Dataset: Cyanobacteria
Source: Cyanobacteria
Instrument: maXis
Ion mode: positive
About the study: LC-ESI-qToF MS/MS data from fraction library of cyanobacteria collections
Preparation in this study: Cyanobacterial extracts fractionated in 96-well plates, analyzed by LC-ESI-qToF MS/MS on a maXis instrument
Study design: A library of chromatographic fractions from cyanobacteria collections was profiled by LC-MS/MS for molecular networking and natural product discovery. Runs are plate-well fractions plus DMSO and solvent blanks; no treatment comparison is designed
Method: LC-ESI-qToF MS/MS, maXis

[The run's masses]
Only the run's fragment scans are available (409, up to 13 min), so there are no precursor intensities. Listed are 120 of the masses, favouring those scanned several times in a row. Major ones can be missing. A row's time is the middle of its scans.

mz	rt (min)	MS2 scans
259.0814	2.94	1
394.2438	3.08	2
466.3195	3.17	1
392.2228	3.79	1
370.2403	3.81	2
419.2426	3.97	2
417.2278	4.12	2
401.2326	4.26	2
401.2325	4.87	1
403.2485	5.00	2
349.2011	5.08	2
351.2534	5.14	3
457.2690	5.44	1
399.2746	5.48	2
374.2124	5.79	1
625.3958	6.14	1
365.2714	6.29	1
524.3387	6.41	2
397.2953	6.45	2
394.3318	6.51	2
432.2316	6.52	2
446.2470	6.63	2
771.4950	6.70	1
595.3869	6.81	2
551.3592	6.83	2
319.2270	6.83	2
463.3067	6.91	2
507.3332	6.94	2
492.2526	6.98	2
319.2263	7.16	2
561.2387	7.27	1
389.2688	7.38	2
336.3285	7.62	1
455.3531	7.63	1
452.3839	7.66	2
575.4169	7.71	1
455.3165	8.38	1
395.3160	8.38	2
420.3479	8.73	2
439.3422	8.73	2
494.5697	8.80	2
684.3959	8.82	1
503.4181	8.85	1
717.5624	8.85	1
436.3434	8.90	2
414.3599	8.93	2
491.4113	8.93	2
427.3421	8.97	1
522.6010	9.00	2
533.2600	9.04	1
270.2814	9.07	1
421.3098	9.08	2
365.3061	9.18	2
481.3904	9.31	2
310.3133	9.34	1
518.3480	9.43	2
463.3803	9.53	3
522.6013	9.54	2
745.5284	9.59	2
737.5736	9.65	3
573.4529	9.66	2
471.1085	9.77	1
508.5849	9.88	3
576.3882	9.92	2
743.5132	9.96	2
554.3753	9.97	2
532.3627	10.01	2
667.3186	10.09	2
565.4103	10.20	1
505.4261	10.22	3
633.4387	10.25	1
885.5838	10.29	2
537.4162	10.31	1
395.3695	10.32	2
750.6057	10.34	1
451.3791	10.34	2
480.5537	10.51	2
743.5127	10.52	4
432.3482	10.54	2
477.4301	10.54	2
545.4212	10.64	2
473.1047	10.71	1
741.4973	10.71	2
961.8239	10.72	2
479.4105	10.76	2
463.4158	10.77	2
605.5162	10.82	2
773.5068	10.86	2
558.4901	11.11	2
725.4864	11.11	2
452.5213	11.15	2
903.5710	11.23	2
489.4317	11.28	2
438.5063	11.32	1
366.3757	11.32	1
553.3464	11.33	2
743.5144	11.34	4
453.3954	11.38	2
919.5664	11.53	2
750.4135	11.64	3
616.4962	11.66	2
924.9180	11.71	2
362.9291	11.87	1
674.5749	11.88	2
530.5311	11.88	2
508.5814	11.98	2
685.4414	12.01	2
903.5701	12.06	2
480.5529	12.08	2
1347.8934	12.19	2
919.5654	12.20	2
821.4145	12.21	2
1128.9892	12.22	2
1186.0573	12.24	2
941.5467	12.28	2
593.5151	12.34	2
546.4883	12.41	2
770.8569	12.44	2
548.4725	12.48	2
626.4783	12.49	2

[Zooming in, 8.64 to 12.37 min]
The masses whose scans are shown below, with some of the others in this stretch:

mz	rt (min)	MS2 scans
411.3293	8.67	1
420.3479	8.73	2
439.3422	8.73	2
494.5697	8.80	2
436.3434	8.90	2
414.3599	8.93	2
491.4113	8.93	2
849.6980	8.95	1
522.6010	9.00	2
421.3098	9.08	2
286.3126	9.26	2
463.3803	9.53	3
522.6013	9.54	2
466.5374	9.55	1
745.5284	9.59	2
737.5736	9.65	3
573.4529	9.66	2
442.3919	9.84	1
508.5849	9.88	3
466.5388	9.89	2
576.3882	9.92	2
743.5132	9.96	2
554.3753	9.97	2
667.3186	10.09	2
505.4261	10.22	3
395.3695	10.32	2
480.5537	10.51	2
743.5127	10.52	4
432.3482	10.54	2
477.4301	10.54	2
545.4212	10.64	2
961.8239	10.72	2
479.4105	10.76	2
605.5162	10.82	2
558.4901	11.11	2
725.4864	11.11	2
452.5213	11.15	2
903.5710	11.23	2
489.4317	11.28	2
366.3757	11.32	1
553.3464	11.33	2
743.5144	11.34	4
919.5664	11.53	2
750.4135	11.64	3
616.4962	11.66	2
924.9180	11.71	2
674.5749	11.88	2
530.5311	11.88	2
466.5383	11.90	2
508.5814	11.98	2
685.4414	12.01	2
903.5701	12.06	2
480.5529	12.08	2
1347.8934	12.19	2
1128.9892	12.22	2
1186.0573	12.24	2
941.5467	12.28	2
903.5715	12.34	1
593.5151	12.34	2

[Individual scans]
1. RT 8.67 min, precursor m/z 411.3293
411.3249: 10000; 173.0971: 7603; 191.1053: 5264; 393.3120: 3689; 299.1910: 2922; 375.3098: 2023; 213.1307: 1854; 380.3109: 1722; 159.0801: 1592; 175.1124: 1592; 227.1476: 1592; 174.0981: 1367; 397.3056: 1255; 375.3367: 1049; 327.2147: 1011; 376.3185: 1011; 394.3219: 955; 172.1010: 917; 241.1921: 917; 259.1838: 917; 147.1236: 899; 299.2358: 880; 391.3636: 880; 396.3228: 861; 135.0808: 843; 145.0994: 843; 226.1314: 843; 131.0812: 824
Ion formula probably C28H43O2+.
Assigned peaks:
- 135.0808 C9H11O+
- 145.0994 C11H13+
- 159.0801 C11H11O+
- 173.0971 C12H13O+
- 175.1124 C12H15O+
- 191.1053 C12H15O2+
- 241.1921 C18H25+
- 299.2358 C21H31O+
- 393.3120 C28H41O+
- 397.3056 C27H41O2+
- 411.3249 C28H43O2+ (precursor)

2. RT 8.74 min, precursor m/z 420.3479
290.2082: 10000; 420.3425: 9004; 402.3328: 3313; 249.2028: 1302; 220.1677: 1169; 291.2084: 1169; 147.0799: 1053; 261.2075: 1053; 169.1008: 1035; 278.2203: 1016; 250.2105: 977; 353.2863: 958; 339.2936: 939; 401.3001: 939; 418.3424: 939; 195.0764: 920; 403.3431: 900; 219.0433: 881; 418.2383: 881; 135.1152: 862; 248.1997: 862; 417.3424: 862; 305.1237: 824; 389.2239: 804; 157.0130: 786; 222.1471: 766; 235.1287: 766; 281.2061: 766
Ion formula probably C26H46NO3+.
Assigned peaks:
- 135.1152 C10H15+
- 147.0799 C10H11O+
- 169.1008 C13H13+
- 220.1677 C14H22NO+
- 222.1471 C13H20NO2+
- 248.1997 C16H26NO+
- 290.2082 C18H28NO2+
- 353.2863 C25H37O+
- 402.3328 C26H44NO2+
- 420.3425 C26H46NO3+ (precursor)

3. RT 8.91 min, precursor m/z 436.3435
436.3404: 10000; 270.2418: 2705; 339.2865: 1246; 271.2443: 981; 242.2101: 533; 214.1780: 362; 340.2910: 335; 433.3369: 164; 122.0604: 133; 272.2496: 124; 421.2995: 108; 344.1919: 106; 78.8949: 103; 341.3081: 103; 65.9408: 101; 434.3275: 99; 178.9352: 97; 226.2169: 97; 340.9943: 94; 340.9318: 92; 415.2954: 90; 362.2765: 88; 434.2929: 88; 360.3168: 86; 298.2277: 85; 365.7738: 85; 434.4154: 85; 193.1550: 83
Ion formula probably C24H47NNaO4+. Another ion of the same compound would help confirm this.
Assigned peaks:
- 122.0604 C7H8NO+
- 214.1780 C12H24NO2+
- 242.2101 C14H28NO2+
- 270.2418 C16H32NO2+
- 436.3404 C24H47NNaO4+ (precursor)

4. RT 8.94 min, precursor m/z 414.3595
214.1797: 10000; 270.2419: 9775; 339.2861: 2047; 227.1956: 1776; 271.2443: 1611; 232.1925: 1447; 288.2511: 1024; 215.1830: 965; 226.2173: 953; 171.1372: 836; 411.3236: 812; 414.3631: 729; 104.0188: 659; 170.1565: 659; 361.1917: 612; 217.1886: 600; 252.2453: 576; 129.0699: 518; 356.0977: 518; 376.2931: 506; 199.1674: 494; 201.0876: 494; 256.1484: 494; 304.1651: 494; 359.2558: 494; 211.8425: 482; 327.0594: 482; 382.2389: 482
Ion formula probably C24H48NO4+.
Assigned peaks:
- 129.0699 C10H9+
- 171.1372 C10H19O2+
- 199.1674 C12H23O2+
- 214.1797 C12H24NO2+
- 226.2173 C14H28NO+
- 232.1925 C12H26NO3+
- 270.2419 C16H32NO2+
- 288.2511 C16H34NO3+
- 339.2861 C21H39O3+

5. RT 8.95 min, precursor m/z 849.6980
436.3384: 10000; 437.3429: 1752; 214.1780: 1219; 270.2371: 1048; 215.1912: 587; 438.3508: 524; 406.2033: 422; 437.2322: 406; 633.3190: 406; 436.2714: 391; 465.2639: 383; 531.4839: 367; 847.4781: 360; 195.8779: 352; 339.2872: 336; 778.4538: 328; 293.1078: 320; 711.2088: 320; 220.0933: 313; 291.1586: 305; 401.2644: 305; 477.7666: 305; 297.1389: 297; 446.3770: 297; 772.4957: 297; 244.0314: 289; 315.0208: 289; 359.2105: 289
Ion formula probably C55H93O6+.
Assigned peaks:
- 437.2322 C27H33O5+

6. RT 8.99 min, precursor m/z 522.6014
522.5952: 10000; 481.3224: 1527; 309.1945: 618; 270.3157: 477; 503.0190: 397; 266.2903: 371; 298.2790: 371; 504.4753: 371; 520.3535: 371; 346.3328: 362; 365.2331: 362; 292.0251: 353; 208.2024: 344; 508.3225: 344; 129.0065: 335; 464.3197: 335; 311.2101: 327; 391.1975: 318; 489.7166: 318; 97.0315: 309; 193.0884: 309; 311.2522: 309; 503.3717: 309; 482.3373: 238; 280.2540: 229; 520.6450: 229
Ion formula probably C36H76N+. This scan alone may not settle the call.

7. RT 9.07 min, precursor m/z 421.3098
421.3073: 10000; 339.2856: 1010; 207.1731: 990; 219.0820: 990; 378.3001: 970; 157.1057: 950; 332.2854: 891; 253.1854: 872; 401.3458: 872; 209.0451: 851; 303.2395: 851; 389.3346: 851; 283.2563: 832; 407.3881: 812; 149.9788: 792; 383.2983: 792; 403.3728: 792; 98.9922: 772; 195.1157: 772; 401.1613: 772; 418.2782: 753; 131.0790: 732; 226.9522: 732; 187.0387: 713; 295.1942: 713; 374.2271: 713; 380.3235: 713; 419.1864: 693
Ion formula probably C27H42NaO2+. Another ion of the same compound would help confirm this.

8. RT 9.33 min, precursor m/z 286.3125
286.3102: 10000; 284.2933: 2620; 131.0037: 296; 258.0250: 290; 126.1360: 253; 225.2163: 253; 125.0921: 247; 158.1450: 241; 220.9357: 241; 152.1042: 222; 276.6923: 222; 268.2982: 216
Ion formula probably C18H40NO+. This scan alone may not settle the call.

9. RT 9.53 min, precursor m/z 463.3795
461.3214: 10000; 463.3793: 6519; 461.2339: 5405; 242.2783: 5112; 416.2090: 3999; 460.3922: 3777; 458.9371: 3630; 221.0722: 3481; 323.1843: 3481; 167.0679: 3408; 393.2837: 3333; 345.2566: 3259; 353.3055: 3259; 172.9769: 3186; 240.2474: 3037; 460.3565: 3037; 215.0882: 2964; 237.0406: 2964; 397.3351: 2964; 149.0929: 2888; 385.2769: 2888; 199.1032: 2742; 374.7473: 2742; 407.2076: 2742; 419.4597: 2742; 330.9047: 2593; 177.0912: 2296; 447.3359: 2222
Ion formula probably C29H51O4+. This scan alone may not settle the call. Much of the strong signal is not assigned to this ion.

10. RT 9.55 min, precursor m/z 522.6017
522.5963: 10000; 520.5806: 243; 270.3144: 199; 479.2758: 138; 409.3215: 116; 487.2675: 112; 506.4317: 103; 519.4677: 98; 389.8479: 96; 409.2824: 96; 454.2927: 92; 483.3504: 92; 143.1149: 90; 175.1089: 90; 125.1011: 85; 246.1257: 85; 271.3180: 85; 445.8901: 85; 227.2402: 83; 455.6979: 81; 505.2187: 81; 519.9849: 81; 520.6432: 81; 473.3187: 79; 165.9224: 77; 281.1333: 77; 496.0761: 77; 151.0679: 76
Ion formula probably C36H76N+. This scan alone may not settle the call.

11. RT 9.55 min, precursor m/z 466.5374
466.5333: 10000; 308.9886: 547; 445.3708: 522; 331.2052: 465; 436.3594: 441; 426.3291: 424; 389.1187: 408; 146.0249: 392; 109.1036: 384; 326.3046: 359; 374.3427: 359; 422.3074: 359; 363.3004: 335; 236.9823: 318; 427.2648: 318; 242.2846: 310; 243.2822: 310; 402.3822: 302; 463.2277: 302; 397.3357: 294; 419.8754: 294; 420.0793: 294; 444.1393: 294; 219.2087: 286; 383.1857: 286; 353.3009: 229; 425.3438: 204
Ion formula probably C32H68N+. This scan alone may not settle the call.

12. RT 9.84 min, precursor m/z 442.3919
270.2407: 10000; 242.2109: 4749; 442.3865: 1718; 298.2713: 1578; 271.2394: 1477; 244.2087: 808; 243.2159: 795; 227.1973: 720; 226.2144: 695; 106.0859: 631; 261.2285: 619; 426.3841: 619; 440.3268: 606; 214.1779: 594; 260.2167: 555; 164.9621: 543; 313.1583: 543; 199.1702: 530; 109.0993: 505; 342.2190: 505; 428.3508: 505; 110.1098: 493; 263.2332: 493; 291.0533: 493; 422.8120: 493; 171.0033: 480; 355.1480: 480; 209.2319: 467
Ion formula probably C26H52NO4+.
Assigned peaks:
- 106.0859 C4H12NO2+
- 109.0993 C8H13+
- 199.1702 C12H23O2+
- 214.1779 C12H24NO2+
- 226.2144 C14H28NO+
- 242.2109 C14H28NO2+
- 270.2407 C16H32NO2+
- 298.2713 C18H36NO2+
- 442.3865 C26H52NO4+ (precursor)

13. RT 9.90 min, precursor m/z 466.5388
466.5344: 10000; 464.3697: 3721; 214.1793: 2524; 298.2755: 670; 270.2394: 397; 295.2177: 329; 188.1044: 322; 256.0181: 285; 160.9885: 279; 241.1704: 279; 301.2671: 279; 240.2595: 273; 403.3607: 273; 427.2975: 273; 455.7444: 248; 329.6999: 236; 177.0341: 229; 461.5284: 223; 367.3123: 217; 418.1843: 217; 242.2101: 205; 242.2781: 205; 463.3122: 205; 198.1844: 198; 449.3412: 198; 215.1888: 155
Ion formula probably C32H68N+. This scan alone may not settle the call.

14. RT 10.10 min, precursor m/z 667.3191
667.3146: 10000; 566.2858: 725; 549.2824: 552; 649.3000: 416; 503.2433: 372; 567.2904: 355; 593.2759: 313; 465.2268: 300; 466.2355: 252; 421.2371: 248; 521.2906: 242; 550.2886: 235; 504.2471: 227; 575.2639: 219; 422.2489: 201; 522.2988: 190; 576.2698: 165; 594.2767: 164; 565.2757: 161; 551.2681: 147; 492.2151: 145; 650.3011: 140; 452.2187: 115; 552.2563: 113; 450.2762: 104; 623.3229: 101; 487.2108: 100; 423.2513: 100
C38H43N4O7+; most likely C38H42N4O7 as [M+H]+. No structure assigned. Likely class: Tetrapyrroles and derivatives.
Possible structures for C38H42N4O7 [M+H]+ (probability):
- C=Cc1c(C)c2cc3nc(c4c5nc(cc6[nH]c(cc1[nH]2)c(C)c6CC)C(C)=C5C(=O)OC4(O)C(=O)OCC)C(CCC(=O)OCC)C3C 44%
- COC(=O)CCC1=C(C)C2=NC1=CC1=NC(=Cc3[nH]c(c(=C(C)O)c3C)=CC3=NC(=C2)C(CCC(=O)OC)=C3C)C(C)=C1CCC(=O)OC 6%
- CCOC(=O)CC(O)=c1c(C)c2[nH]c1=CC1=NC(=CC3=NC(=CC4=NC(=C2)C(C)=C4CCC(=O)OC)C(CCC(=O)OC)=C3C)C(C)=C1C 4%
- other 46%
Assigned peaks:
- 551.2681 C33H35N4O4+
- 575.2639 C35H35N4O4+
- 593.2759 C35H37N4O5+
- 623.3229 C37H43N4O5+
- 649.3000 C38H41N4O6+
- 667.3146 C38H43N4O7+ (precursor)

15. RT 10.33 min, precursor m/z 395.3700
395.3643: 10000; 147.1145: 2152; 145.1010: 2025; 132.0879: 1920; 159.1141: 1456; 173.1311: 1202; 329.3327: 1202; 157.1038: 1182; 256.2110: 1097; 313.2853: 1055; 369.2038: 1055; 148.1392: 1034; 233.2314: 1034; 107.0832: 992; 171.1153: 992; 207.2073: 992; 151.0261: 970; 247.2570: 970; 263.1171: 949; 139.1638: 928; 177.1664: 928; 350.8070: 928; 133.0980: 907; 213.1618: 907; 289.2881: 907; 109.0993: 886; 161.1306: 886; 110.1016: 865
Ion formula probably C29H47+. This scan alone may not settle the call.

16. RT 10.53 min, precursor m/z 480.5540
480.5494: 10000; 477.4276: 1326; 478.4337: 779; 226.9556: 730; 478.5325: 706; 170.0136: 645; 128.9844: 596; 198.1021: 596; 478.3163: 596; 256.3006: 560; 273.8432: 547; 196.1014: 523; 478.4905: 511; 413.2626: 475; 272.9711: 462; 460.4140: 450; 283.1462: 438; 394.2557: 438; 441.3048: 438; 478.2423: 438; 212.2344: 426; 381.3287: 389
Ion formula probably C33H70N+. This scan alone may not settle the call.

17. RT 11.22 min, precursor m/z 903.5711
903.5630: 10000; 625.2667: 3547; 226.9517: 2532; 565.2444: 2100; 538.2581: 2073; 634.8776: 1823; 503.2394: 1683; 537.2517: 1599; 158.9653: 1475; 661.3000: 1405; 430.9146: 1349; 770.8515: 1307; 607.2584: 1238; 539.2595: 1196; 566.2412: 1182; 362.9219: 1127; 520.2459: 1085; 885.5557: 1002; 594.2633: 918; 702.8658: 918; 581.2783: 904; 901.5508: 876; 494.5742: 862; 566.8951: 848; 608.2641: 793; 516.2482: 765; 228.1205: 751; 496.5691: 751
C55H75N4O7+; most likely C55H74N4O7 as [M+H]+. No structure assigned. This scan alone may not settle the call.
Possible structures for C55H74N4O7 [M+H]+ (probability):
- C=Cc1c(C)c2cc3nc(c4c5nc(cc6[nH]c(cc1[nH]2)c(C)c6CC)C(C)=C5C(=O)OC4(O)C(=O)OC)C(CCC(=O)OCC=C(C)CCCC(C)CCCC(C)CCCC(C)C)C3C 9%
- CCC1=C(C)C2=NC1=CC1=C(C)C3=C(O)C(O)(C(=O)OC)C(=C4NC(=CC5=NC(=C2)C(C(C)=O)=C5C)C(C)C4CCC(=O)OCC=C(C)CCCC(C)CCCC(C)CCCC(C)C)C3=N1 3%
- other 88%
Assigned peaks:
- 537.2517 C32H33N4O4+
- 565.2444 C33H33N4O5+
- 581.2783 C34H37N4O5+
- 594.2633 C35H36N3O6+
- 607.2584 C35H35N4O6+
- 608.2641 C37H38NO7+
- 625.2667 C35H37N4O7+
- 661.3000 C39H41N4O6+
- 885.5557 C55H73N4O6+
- 903.5630 C55H75N4O7+ (precursor)

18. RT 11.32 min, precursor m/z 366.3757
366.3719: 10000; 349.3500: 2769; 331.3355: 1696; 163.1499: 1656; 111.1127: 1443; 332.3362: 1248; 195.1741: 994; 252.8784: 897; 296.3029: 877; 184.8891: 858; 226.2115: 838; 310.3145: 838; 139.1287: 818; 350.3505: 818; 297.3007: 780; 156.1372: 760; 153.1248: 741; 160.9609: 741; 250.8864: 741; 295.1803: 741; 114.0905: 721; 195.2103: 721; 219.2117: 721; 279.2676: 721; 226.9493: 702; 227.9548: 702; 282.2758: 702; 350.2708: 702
Likely the lipid FA 24:1 amide (C24H47NO, [M+H]+).

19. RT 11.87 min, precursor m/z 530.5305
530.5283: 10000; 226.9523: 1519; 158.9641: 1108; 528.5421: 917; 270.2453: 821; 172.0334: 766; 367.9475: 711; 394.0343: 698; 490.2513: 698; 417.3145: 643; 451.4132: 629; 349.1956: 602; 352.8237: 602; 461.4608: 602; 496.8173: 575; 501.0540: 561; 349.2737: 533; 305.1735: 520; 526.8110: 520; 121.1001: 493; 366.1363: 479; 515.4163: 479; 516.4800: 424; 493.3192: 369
Ion formula probably C34H69NNaO+. Another ion of the same compound would help confirm this.

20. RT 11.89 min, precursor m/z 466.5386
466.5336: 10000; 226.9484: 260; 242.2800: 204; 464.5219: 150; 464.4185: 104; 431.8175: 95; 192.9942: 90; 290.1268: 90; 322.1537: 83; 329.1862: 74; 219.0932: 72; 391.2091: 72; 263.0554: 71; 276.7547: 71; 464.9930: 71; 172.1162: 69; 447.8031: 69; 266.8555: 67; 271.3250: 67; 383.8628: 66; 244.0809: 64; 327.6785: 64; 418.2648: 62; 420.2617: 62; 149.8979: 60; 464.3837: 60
Ion formula probably C32H68N+. This scan alone may not settle the call.

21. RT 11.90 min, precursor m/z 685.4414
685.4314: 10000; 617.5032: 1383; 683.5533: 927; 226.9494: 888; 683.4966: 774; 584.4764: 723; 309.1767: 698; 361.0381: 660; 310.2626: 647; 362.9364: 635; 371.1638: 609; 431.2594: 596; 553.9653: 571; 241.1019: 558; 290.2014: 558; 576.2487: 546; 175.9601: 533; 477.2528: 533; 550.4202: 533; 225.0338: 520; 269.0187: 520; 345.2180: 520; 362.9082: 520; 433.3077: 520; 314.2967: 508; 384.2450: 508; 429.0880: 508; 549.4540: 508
Ion formula probably C42H63NaO4P+. Another ion of the same compound would help confirm this.

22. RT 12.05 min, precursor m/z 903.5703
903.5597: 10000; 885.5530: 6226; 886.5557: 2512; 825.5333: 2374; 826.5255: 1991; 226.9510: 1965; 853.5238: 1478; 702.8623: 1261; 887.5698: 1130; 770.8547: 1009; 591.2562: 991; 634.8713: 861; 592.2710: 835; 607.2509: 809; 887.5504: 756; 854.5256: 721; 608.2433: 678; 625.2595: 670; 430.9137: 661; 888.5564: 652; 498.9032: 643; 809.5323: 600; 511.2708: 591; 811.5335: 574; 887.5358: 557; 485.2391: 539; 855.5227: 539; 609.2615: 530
C55H75N4O7+; most likely C55H74N4O7 as [M+H]+. No structure assigned. This scan alone may not settle the call.
Possible structures for C55H74N4O7 [M+H]+ (probability):
- C=Cc1c(C)c2cc3nc(c4c5nc(cc6[nH]c(cc1[nH]2)c(C)c6CC)C(C)=C5C(=O)OC4(O)C(=O)OC)C(CCC(=O)OCC=C(C)CCCC(C)CCCC(C)CCCC(C)C)C3C 9%
- CCC1=C(C)C2=NC1=CC1=C(C)C3=C(O)C(O)(C(=O)OC)C(=C4NC(=CC5=NC(=C2)C(C(C)=O)=C5C)C(C)C4CCC(=O)OCC=C(C)CCCC(C)CCCC(C)CCCC(C)C)C3=N1 3%
- other 88%
Assigned peaks:
- 591.2562 C35H35N4O5+
- 592.2710 C37H38NO6+
- 607.2509 C35H35N4O6+
- 608.2433 C35H34N3O7+
- 609.2615 C36H37N2O7+
- 625.2595 C35H37N4O7+
- 885.5530 C55H73N4O6+
- 887.5358 C54H71N4O7+
- 903.5597 C55H75N4O7+ (precursor)

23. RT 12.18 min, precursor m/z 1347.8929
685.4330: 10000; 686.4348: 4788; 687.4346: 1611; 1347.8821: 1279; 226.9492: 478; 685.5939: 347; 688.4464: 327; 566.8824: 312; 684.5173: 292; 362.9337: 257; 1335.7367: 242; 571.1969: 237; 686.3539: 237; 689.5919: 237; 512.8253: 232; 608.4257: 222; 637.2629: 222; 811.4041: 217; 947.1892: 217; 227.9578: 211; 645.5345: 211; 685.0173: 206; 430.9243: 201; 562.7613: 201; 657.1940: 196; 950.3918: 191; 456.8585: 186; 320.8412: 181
Ion formula C84H126NaO8P2+; adduct and structure open. Another ion of the same compound would help confirm this. Much of the strong signal is not assigned to this ion.

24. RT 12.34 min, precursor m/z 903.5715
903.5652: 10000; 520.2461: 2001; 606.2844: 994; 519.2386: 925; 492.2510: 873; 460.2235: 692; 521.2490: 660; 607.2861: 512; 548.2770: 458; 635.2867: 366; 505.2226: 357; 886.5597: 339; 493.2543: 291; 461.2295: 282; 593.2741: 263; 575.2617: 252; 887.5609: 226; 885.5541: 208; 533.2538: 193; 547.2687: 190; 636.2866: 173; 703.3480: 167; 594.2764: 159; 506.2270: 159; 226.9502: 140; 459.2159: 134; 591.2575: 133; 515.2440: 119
Ion formula probably C55H75N4O7+. This scan alone may not settle the call.
Possible structures for C55H74N4O7 [M+H]+ (probability):
- C=Cc1c(C)c2cc3nc(c4c5nc(cc6[nH]c(cc1[nH]2)c(C)c6CC)C(C)=C5C(=O)OC4(O)C(=O)OC)C(CCC(=O)OCC=C(C)CCCC(C)CCCC(C)CCCC(C)C)C3C 7%
- CCC1=C(C)C2=NC1=CC1=C(C)C3=C(O)C(O)(C(=O)OC)C(=C4NC(=CC5=NC(=C2)C(C(C)=O)=C5C)C(C)C4CCC(=O)OCC=C(C)CCCC(C)CCCC(C)CCCC(C)C)C3=N1 3%
- other 90%
Assigned peaks:
- 575.2617 C35H35N4O4+
- 591.2575 C35H35N4O5+
- 593.2741 C35H37N4O5+
- 606.2844 C38H40NO6+
- 635.2867 C37H39N4O6+
- 703.3480 C42H47N4O6+
- 885.5541 C55H73N4O6+
- 903.5652 C55H75N4O7+ (precursor)

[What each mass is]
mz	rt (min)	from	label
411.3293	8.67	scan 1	tentatively C28H43O2+
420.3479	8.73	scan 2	tentatively C26H46NO3+
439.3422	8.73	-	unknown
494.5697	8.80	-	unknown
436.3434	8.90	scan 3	tentatively C24H47NNaO4+
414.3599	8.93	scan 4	tentatively C24H48NO4+
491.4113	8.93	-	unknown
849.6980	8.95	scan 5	tentatively C55H93O6+
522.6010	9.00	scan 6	tentatively C36H76N+
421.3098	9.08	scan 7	tentatively C27H42NaO2+
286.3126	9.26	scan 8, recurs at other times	tentatively C18H40NO+ (perhaps background, or a peak's tail)
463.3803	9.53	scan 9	tentatively C29H51O4+ (the spectrum may be mixed)
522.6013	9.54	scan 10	tentatively C36H76N+
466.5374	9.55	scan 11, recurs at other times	tentatively C32H68N+ (perhaps background, or a peak's tail)
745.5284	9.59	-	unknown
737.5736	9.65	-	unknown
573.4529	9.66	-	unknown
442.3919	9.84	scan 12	tentatively C26H52NO4+
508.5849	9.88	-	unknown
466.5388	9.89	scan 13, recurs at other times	tentatively C32H68N+ (perhaps background, or a peak's tail)
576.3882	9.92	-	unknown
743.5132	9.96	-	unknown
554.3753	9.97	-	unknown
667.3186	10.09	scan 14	probably C38H42N4O7 [M+H]+
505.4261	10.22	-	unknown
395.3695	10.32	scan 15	tentatively C29H47+
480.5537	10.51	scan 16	tentatively C33H70N+
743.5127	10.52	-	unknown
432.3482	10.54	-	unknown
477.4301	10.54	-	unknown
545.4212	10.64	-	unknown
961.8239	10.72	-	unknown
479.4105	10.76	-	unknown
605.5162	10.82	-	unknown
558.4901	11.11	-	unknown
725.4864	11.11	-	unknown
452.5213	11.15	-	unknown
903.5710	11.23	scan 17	probably C55H74N4O7 [M+H]+
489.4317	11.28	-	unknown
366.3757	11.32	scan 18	likely FA 24:1 amide, C24H47NO [M+H]+, usually a lab contaminant
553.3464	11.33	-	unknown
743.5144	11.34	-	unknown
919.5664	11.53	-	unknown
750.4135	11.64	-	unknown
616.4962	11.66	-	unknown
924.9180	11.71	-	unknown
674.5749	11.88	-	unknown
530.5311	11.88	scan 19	tentatively C34H69NNaO+
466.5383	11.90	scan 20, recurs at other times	tentatively C32H68N+ (perhaps background, or a peak's tail)
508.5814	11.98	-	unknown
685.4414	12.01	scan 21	tentatively C42H63NaO4P+
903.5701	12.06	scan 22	probably C55H74N4O7 [M+H]+
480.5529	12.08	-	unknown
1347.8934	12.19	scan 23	probably C84H126NaO8P2+ (the spectrum may be mixed)
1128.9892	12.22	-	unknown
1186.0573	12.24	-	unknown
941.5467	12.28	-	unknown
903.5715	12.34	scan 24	tentatively C55H75N4O7+
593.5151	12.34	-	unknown